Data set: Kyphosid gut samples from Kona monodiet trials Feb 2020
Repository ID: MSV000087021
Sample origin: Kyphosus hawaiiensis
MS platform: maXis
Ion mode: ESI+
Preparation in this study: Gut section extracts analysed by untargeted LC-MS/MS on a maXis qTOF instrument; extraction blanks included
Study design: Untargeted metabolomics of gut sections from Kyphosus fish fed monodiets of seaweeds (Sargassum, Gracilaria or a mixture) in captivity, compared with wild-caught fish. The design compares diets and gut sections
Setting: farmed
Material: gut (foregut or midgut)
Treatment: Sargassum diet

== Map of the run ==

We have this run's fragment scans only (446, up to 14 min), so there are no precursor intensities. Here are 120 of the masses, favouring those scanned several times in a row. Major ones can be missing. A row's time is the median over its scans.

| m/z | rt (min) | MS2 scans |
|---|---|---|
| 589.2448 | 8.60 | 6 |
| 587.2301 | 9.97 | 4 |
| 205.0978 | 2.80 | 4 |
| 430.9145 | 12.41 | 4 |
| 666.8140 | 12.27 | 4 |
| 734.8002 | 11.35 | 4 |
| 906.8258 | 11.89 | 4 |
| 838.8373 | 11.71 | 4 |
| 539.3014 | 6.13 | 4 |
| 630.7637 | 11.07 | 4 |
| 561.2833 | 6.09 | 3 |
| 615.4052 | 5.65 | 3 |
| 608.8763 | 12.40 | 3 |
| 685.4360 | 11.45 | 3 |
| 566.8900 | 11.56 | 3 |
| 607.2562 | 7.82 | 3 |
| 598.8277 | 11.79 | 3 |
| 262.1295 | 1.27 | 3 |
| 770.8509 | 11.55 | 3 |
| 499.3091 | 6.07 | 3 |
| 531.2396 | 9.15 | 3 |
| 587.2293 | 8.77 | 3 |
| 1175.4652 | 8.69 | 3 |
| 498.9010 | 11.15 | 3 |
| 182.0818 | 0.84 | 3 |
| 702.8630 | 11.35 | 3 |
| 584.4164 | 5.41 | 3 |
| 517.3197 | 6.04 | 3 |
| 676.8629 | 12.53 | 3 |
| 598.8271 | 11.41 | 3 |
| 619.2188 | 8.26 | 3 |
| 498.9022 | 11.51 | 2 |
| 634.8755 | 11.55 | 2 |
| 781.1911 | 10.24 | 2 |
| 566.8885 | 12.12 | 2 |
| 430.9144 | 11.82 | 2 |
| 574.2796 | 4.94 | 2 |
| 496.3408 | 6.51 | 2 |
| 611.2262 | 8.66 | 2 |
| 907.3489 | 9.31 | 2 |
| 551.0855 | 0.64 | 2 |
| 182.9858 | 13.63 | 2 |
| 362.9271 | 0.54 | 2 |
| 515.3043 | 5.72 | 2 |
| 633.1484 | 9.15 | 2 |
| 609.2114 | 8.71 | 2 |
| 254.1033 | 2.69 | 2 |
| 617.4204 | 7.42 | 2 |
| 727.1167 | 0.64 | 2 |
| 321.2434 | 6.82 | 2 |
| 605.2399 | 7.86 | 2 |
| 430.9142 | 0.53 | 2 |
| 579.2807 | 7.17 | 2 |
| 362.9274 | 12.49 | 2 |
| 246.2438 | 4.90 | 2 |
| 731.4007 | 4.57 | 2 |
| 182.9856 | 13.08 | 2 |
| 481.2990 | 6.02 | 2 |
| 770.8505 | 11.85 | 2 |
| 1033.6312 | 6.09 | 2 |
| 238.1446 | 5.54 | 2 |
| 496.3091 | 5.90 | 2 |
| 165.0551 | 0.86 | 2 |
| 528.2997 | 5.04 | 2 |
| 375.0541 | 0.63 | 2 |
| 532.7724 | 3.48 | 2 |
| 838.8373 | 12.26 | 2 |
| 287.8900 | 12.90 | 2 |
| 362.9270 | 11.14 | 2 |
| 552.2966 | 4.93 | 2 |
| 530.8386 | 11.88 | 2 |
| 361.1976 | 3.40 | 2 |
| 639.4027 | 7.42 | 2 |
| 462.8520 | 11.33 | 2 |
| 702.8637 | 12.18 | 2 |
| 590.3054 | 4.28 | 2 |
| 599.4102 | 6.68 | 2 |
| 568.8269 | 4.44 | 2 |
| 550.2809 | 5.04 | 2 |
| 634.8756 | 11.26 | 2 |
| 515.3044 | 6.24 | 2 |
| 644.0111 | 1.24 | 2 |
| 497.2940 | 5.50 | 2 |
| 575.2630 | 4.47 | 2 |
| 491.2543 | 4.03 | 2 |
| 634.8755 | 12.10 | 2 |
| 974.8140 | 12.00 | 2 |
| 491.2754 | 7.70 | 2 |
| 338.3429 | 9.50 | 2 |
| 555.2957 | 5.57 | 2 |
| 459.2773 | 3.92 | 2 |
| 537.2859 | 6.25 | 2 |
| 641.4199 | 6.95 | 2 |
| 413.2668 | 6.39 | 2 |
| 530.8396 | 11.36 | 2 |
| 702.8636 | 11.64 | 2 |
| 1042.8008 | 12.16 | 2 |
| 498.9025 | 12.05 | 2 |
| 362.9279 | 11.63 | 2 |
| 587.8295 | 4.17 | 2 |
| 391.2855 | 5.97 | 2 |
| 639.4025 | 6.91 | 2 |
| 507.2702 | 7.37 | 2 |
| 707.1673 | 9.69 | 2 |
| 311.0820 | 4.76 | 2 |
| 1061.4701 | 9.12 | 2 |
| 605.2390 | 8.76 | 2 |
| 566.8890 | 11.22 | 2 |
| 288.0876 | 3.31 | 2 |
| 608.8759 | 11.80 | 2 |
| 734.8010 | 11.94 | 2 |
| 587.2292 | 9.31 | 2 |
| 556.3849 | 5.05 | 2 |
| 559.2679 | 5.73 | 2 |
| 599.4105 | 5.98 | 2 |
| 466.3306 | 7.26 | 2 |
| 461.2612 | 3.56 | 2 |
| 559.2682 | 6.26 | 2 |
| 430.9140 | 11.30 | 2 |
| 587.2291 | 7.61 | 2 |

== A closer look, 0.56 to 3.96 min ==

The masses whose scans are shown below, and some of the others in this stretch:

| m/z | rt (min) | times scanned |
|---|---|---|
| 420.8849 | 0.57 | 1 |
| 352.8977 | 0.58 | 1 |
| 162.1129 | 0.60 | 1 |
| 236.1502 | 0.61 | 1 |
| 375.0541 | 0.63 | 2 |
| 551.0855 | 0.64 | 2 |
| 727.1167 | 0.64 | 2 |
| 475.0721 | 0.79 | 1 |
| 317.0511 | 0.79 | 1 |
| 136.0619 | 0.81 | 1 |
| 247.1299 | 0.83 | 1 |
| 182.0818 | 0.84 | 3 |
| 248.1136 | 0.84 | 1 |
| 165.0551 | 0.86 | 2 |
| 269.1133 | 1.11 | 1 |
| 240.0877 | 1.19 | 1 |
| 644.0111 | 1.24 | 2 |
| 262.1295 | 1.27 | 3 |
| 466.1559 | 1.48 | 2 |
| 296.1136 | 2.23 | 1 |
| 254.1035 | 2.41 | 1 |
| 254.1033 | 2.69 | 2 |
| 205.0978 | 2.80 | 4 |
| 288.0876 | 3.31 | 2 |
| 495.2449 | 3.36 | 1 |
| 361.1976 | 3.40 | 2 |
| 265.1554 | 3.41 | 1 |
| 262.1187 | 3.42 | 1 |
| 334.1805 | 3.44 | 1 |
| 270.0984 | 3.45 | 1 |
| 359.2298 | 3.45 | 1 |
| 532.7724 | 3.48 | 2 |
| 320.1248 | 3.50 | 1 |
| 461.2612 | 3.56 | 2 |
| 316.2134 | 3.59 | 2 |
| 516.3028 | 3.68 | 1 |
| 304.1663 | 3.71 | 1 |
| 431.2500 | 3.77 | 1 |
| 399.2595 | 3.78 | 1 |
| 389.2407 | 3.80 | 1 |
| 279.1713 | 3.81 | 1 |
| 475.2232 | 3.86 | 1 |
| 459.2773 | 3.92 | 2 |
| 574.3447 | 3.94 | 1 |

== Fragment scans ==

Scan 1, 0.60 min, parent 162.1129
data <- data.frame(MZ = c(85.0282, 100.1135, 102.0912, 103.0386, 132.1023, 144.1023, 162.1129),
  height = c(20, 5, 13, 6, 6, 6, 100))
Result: Assigned product ions: 144.1023 C7H14NO2+, 103.0386 C4H7O3+, 102.0912 C5H12NO+, 85.0282 C4H5O2+. Composition C7H16NO3+; not identified further. Class: Organonitrogen compounds.

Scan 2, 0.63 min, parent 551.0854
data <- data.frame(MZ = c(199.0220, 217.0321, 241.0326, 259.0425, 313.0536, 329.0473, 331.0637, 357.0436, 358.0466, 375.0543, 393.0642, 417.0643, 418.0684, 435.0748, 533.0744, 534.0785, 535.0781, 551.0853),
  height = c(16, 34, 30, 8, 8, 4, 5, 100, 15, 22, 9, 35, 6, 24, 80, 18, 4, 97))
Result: Fragment formulas: 533.0744 C18H22NaO17+, 329.0473 C11H14NaO10+, 259.0425 C8H12NaO8+, 217.0321 C6H10NaO7+, 199.0220 C6H8NaO6+. C18H24NaO18+; most likely C18H24O18 as [M+Na]+. No structure assigned.
Ranked candidates for C18H24O18 [M+Na]+: Delta4,5-unsaturated trigalacturonate, O=C(O)C1=CC(O)C(O)C(OC2C(C(=O)O)OC(OC3C(C(=O)O)OC(O)C(O)C3O)C(O)C2O)O1 0.47; O=COC1=CC(O)C(O)C(OC2C(OC=O)OC(OC3C(OC=O)OC(O)C(O)C3O)C(O)C2O)O1 0.18; not listed 0.35

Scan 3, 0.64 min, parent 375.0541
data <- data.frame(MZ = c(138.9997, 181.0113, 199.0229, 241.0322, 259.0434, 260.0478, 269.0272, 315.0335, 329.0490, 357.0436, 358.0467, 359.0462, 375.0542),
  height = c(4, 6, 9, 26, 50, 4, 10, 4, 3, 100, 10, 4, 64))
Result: Fragments: 357.0436 C12H14NaO11+, 241.0322 C8H10NaO7+, 199.0229 C8H7O6+, 181.0113 C6H6NaO5+. C12H16NaO12+; most likely C12H16O12 as [M+Na]+. No structure assigned.
Ranked candidates for C12H16O12 [M+Na]+: Oligouronides, O=C(O)C1=CC(O)C(O)C(OC2C(C(=O)O)OC(O)C(O)C2O)O1 0.38; O=C1OC(C(O)COC(=O)C2OC(O)C(O)C(O)C2O)C(O)=C1O 0.08; not listed 0.54

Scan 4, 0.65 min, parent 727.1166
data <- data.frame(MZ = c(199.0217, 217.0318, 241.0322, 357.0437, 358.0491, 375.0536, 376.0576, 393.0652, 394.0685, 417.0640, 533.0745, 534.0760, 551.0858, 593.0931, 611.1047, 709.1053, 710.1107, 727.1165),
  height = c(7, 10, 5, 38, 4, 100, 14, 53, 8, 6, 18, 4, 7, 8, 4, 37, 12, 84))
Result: Comes out with scan 3, and together they fit one molecule, C12H16O12, as [M+Na]+ there and [2M+Na]+ here. The ion is then C24H32NaO24+.

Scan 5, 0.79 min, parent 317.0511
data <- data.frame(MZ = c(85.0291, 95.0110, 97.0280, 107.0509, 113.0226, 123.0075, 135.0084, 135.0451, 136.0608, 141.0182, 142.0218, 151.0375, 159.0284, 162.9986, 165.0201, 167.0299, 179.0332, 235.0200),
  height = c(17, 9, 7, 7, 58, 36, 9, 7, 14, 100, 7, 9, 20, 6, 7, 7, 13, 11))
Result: Losses from the precursor: C6H8O6 to 141.0182. Fragments: 159.0284 C6H7O5+, 141.0182 C6H5O4+, 113.0226 C5H5O3+, 85.0291 C4H5O2+. Ion formula probably C12H13O10+.

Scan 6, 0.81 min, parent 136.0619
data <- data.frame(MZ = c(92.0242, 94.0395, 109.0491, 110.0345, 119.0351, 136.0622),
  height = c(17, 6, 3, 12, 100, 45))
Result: Losses: H3N (ammonia) to 119.0351. Neutral formula C5H5N5 ([M+H]+); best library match Adenine, SMILES Nc1ncnc2[nH]cnc12.

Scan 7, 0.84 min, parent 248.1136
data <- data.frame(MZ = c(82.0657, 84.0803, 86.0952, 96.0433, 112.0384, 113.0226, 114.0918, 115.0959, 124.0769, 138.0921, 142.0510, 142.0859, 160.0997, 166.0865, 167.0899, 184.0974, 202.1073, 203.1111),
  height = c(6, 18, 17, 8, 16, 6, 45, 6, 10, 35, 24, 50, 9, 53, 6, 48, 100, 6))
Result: Assigned ions: 202.1073 C9H16NO4+, 166.0865 C9H12NO2+, 142.0859 C7H12NO2+. C10H18NO6+; most likely C10H17NO6 as [M+H]+. No structure assigned.
Ranked candidates for C10H17NO6 [M+H]+: CCCC(NC(CCC(=O)O)C(=O)O)C(=O)O (in silico) 0.11; Valinopine, CC(C)C(NC(CCC(=O)O)C(=O)O)C(=O)O 0.06; 2-[(4-carboxy-3-methylbutyl)amino]butanedioic acid, CC(CCNC(CC(=O)O)C(=O)O)CC(=O)O 0.03; not listed 0.80

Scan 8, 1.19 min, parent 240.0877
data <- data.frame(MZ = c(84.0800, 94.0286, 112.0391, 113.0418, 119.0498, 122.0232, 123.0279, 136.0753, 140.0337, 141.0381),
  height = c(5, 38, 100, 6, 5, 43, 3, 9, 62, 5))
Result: Assigned product ions: 140.0337 C6H6NO3+, 122.0232 C6H4NO2+, 112.0391 C5H6NO2+. C11H14NO5+; most likely C11H13NO5 as [M+H]+. No structure assigned.

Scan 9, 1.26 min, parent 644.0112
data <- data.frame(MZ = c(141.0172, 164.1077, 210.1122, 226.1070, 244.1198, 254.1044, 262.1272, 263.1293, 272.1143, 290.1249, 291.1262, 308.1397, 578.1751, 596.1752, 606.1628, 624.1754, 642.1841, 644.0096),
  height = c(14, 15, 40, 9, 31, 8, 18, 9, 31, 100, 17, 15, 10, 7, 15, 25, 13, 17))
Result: Low-mass fragments fit 164.1077 C10H14NO+. No confident formula. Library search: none.

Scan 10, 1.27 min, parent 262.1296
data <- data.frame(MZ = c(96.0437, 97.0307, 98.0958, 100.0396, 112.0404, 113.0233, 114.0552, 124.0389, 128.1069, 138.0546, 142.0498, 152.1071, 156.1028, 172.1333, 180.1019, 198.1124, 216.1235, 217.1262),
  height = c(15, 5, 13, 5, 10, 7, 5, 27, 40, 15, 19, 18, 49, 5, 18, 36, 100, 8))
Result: Fragment formulas: 216.1235 C10H18NO4+, 198.1124 C10H16NO3+, 156.1028 C8H14NO2+, 128.1069 C7H14NO+. Composition C11H20NO6+; not identified further.

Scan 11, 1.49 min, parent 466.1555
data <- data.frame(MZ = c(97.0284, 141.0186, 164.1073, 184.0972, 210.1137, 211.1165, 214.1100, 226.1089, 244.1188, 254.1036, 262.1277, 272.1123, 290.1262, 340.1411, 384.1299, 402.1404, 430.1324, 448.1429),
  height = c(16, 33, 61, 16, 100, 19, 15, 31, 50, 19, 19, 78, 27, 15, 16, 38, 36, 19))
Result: Losses from the precursor: H2O to 448.1429, 2 H2O to 430.1324. Peaks explained: 272.1123 C12H18NO6+, 244.1188 C11H18NO5+, 164.1073 C10H14NO+. Composition C18H28NO13+; not identified further.

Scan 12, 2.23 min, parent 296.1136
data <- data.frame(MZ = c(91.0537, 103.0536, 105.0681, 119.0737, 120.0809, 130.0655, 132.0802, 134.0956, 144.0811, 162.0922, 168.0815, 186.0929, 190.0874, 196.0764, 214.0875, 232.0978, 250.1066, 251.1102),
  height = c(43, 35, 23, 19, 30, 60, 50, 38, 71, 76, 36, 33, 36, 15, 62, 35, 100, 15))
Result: Fragment formulas: 250.1066 C13H16NO4+, 144.0811 C10H10N+, 130.0655 C9H8N+. C14H18NO6+; most likely C14H17NO6 as [M+H]+. No structure assigned.

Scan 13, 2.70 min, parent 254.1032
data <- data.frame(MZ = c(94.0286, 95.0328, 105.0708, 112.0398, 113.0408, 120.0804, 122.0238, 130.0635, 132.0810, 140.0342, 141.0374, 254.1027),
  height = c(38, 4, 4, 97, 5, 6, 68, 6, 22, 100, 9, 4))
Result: Assigned product ions: 140.0342 C6H6NO3+, 112.0398 C5H6NO2+. C12H16NO5+; most likely C12H15NO5 as [M+H]+. No structure assigned.

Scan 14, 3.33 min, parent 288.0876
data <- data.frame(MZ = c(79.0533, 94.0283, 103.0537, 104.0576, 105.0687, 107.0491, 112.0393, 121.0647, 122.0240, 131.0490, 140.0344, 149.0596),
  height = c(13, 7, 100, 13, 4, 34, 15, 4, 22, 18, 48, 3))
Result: Assigned ions: 140.0344 C6H6NO3+, 122.0240 C6H4NO2+, 107.0491 C7H7O+, 103.0537 C8H7+. C15H14NO5+; most likely C15H13NO5 as [M+H]+. No structure assigned.
Ranked candidates for C15H13NO5 [M+H]+: O=C(OC(Cc1ccccc1)C(=O)O)c1cccnc1O (in silico) 0.17; O=C(O)c1ccc(=O)n(C(Cc2ccccc2)C(=O)O)c1 0.10; not listed 0.73

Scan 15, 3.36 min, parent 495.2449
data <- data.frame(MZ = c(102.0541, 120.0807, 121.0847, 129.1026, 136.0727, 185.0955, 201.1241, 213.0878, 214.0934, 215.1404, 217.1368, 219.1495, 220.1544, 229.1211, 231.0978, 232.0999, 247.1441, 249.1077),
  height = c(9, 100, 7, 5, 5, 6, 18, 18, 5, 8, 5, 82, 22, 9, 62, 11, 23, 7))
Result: Assigned ions: 231.0978 C9H15N2O5+, 219.1495 C13H19N2O+, 120.0807 C8H10N+. Composition C23H35N4O8+; not identified further.

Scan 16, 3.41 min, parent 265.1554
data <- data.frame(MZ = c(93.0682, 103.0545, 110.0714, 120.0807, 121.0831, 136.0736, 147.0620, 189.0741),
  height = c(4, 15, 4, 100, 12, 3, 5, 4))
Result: C14H21N2O3+; most likely C14H20N2O3 as [M+H]+. No structure assigned. A better scan would help confirm this.

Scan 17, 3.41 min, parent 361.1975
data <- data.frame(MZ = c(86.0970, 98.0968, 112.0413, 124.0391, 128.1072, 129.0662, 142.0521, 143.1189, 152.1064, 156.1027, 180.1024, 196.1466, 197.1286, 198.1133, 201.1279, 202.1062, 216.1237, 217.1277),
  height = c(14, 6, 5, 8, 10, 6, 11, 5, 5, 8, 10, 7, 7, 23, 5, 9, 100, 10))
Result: Candidate ion formulas, none certain: C16H29N2O7+ 0.71. If right, neutral C16H28N2O7, [M+H]+. Assuming C16H29N2O7+: peaks explained: 216.1237 C10H18NO4+, 198.1133 C10H16NO3+. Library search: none. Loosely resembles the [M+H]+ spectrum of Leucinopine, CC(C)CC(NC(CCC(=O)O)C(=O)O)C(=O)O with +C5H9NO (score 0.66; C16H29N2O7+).

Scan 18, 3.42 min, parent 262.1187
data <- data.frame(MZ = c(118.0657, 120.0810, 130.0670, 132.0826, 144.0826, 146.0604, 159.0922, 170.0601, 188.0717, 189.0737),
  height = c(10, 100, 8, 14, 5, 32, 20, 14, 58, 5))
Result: Assigned ions: 146.0604 C9H8NO+, 120.0810 C8H10N+. C13H16N3O3+; most likely C13H15N3O3 as [M+H]+. No structure assigned.
Ranked candidates for C13H15N3O3 [M+H]+: Glycyl-tryptophan, NCC(=O)NC(Cc1c[nH]c2ccccc12)C(=O)O 0.36; not listed 0.64

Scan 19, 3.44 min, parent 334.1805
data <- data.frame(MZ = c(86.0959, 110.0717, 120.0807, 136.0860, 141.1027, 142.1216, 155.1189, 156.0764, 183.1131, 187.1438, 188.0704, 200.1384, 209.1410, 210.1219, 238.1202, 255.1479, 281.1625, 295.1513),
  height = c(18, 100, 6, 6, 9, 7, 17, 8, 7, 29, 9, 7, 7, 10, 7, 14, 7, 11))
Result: C14H28N3O4S+; most likely C14H27N3O4S as [M+H]+. No structure assigned. A better scan would help confirm this.
Ranked candidates for C14H27N3O4S [M+H]+: Ala-Ile-Met, CCC(C)C(NC(=O)C(C)N)C(=O)NC(CCSC)C(=O)O 0.26; Ala-Leu-Met, CSCCC(NC(=O)C(CC(C)C)NC(=O)C(C)N)C(=O)O 0.07; not listed 0.67

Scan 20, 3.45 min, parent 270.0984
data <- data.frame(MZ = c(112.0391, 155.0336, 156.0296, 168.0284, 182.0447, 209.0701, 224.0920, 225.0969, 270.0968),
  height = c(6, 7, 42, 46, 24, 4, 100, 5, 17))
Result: Assigned product ions: 224.0920 C11H14NO4+, 168.0284 C7H6NO4+. C12H16NO6+; most likely C12H15NO6 as [M+H]+. No structure assigned. Class: Carboxylic acids and derivatives.
Ranked candidates for C12H15NO6 [M+H]+: CC(C)CC(NC(=O)c1ccc(C(=O)O)o1)C(=O)O (in silico) 0.05; CC(C)CC(NC(=O)c1cc(=O)c(O)co1)C(=O)O (in silico) 0.05; not listed 0.90

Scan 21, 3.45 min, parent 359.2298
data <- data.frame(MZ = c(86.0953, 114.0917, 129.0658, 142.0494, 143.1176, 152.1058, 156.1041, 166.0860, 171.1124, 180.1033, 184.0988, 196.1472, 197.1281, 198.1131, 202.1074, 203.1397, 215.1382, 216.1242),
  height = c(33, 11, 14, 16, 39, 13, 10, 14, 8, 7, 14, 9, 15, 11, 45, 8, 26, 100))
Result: C16H31N4O5+; most likely C16H30N4O5 as [M+H]+. No structure assigned. A better scan would help confirm this.

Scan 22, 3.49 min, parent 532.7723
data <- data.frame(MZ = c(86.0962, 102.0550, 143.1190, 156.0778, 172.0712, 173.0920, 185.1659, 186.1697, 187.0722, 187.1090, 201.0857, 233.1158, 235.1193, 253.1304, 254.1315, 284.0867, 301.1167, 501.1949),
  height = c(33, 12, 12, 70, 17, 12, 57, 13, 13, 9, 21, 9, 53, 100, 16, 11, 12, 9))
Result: Low-mass fragments fit 102.0550 C4H8NO2+, 86.0962 C5H12N+. No confident formula. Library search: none.

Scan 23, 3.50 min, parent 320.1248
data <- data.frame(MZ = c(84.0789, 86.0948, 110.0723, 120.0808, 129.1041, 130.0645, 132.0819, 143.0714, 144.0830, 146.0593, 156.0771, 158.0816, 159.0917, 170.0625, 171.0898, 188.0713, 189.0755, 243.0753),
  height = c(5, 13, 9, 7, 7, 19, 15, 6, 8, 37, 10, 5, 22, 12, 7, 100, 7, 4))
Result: Assigned product ions: 188.0713 C11H10NO2+, 146.0593 C9H8NO+. Tentatively aspartyltryptophan, NC(CC(=O)O)C(=O)NC(Cc1c[nH]c2ccccc12)C(=O)O or a related isomer (C15H17N3O5, [M+H]+).

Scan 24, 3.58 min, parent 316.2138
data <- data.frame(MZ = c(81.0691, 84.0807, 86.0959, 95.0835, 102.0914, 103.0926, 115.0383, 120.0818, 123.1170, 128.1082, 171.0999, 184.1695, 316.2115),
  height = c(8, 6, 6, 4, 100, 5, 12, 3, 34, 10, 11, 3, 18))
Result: Fragments: 123.1170 C9H15+, 102.0914 C5H12NO+. C16H30NO5+; most likely C16H29NO5 as [M+H]+. No structure assigned. Class: Fatty Acyls.
Ranked candidates for C16H29NO5 [M+H]+: COC(=O)CCC(=O)OCCN1C(C)(C)CC(O)CC1(C)C 0.11; CC1(C)CC(OC(=O)CCCC(=O)O)CC(C)(C)N1CCO (in silico) 0.03; COC(=O)CCC(=O)OC1CC(C)(C)N(CCO)C(C)(C)C1 (in silico) 0.03; not listed 0.83

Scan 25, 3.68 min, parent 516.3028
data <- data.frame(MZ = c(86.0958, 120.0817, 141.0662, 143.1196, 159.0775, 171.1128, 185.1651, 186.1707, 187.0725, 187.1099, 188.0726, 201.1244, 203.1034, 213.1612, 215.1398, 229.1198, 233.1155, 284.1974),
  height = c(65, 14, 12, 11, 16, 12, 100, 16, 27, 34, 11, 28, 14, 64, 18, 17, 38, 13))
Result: C23H42N5O8+; most likely C23H41N5O8 as [M+H]+. No structure assigned. A better scan would help confirm this.

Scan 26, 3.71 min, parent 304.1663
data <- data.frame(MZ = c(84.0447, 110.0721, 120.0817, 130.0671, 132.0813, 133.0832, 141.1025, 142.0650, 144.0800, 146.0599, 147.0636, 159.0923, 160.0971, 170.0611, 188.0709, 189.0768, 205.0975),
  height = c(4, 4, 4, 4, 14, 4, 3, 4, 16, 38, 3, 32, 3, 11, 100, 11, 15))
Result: Assigned product ions: 188.0709 C11H10NO2+, 159.0923 C10H11N2+, 146.0599 C9H8NO+. Tentatively Val-trp, CC(C)C(N)C(=O)NC(Cc1c[nH]c2ccccc12)C(=O)O or a related isomer (C16H21N3O3, [M+H]+).

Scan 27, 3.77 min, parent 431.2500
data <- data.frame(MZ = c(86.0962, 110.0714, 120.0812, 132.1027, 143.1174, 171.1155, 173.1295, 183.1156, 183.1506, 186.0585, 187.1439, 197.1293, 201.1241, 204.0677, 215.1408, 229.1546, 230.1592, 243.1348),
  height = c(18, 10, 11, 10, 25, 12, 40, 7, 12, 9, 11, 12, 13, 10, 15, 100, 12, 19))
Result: Low-mass fragments fit 132.1027 C6H14NO2+, 120.0812 C8H10N+, 86.0962 C5H12N+. No confident formula. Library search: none.

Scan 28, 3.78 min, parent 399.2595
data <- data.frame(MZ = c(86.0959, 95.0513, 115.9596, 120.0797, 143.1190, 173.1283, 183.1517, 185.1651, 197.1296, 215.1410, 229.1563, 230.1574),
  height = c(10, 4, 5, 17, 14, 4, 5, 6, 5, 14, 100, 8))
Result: Ion formula probably C19H35N4O5+. A better scan would help confirm this.

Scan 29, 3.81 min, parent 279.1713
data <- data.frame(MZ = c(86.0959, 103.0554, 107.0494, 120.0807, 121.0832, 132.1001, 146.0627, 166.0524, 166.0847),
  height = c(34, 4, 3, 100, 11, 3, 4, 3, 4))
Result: Tentatively H-Phe-Leu-OH, CC(C)CC(NC(=O)C(N)Cc1ccccc1)C(=O)O or a related isomer (C15H22N2O3, [M+H]+). Class: Carboxylic acids and derivatives.

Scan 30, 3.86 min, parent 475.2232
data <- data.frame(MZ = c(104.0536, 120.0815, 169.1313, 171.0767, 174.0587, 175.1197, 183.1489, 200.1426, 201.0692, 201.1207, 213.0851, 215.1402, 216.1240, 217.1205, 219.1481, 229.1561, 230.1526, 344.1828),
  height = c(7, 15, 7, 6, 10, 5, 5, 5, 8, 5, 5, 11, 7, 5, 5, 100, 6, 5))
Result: C20H35N4O7S+; most likely C20H34N4O7S as [M+H]+. No structure assigned. A better scan would help confirm this.

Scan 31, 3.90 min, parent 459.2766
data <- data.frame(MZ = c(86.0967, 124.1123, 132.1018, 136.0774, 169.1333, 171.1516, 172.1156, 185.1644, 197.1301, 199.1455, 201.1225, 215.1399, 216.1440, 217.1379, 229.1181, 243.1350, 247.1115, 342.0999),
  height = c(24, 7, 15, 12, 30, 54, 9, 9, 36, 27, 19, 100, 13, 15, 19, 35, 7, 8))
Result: Low-mass fragments fit 124.1123 C8H14N+, 86.0967 C5H12N+. No confident formula. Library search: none.

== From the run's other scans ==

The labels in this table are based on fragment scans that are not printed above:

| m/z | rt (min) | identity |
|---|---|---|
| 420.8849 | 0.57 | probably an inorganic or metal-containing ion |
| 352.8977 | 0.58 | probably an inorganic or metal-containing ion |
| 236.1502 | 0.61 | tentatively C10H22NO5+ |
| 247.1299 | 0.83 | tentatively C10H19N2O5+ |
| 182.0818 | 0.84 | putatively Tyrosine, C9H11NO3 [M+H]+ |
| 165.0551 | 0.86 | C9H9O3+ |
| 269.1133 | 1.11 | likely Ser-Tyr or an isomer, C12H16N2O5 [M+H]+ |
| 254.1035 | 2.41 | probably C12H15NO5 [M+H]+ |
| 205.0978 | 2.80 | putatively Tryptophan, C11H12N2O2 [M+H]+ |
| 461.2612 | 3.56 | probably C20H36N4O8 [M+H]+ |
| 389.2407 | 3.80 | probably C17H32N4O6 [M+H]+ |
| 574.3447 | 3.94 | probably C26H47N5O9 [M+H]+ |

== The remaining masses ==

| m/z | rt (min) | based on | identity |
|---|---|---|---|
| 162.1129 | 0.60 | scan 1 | C7H16NO3+ |
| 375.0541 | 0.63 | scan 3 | probably C12H16O12 [M+Na]+ |
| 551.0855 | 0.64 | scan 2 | probably C18H24O18 [M+Na]+ |
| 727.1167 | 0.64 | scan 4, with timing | probably [2M+Na]+ of the molecule that gives 375.0541 (C12H16O12) |
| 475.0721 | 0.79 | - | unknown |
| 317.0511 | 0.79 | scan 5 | tentatively C12H13O10+ |
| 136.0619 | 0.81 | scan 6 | putatively Adenine, C5H5N5 [M+H]+ |
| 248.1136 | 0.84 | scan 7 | probably C10H17NO6 [M+H]+ |
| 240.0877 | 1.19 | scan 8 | probably C11H13NO5 [M+H]+ |
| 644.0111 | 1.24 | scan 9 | unknown |
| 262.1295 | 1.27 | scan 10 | C11H20NO6+ |
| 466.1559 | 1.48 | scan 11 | C18H28NO13+ |
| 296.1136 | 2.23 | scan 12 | probably C14H17NO6 [M+H]+ |
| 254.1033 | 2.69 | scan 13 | probably C12H15NO5 [M+H]+ |
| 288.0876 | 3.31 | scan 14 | probably C15H13NO5 [M+H]+ |
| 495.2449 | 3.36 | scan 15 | C23H35N4O8+ |
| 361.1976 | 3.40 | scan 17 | unknown |
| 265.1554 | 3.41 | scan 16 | probably C14H20N2O3 [M+H]+ |
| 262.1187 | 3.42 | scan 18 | probably C13H15N3O3 [M+H]+ |
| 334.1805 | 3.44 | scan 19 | probably C14H27N3O4S [M+H]+ |
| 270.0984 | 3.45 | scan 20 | probably C12H15NO6 [M+H]+ |
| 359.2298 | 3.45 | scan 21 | probably C16H30N4O5 [M+H]+ |
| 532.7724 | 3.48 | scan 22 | unknown |
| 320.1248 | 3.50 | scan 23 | tentatively aspartyltryptophan or an isomer, C15H17N3O5 [M+H]+ |
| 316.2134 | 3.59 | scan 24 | probably C16H29NO5 [M+H]+ |
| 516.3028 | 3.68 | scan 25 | probably C23H41N5O8 [M+H]+ |
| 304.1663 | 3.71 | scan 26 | tentatively Val-trp or an isomer, C16H21N3O3 [M+H]+ |
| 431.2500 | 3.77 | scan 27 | unknown |
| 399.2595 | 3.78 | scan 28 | tentatively C19H35N4O5+ |
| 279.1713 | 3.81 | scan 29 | tentatively H-Phe-Leu-OH or an isomer, C15H22N2O3 [M+H]+ |
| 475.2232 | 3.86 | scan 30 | probably C20H34N4O7S [M+H]+ |
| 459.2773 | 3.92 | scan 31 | unknown |

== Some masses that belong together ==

- At 0.63 min, 2 masses probably come from one molecule, C12H16O12: 375.0541 [M+Na]+ and 727.1167 [2M+Na]+.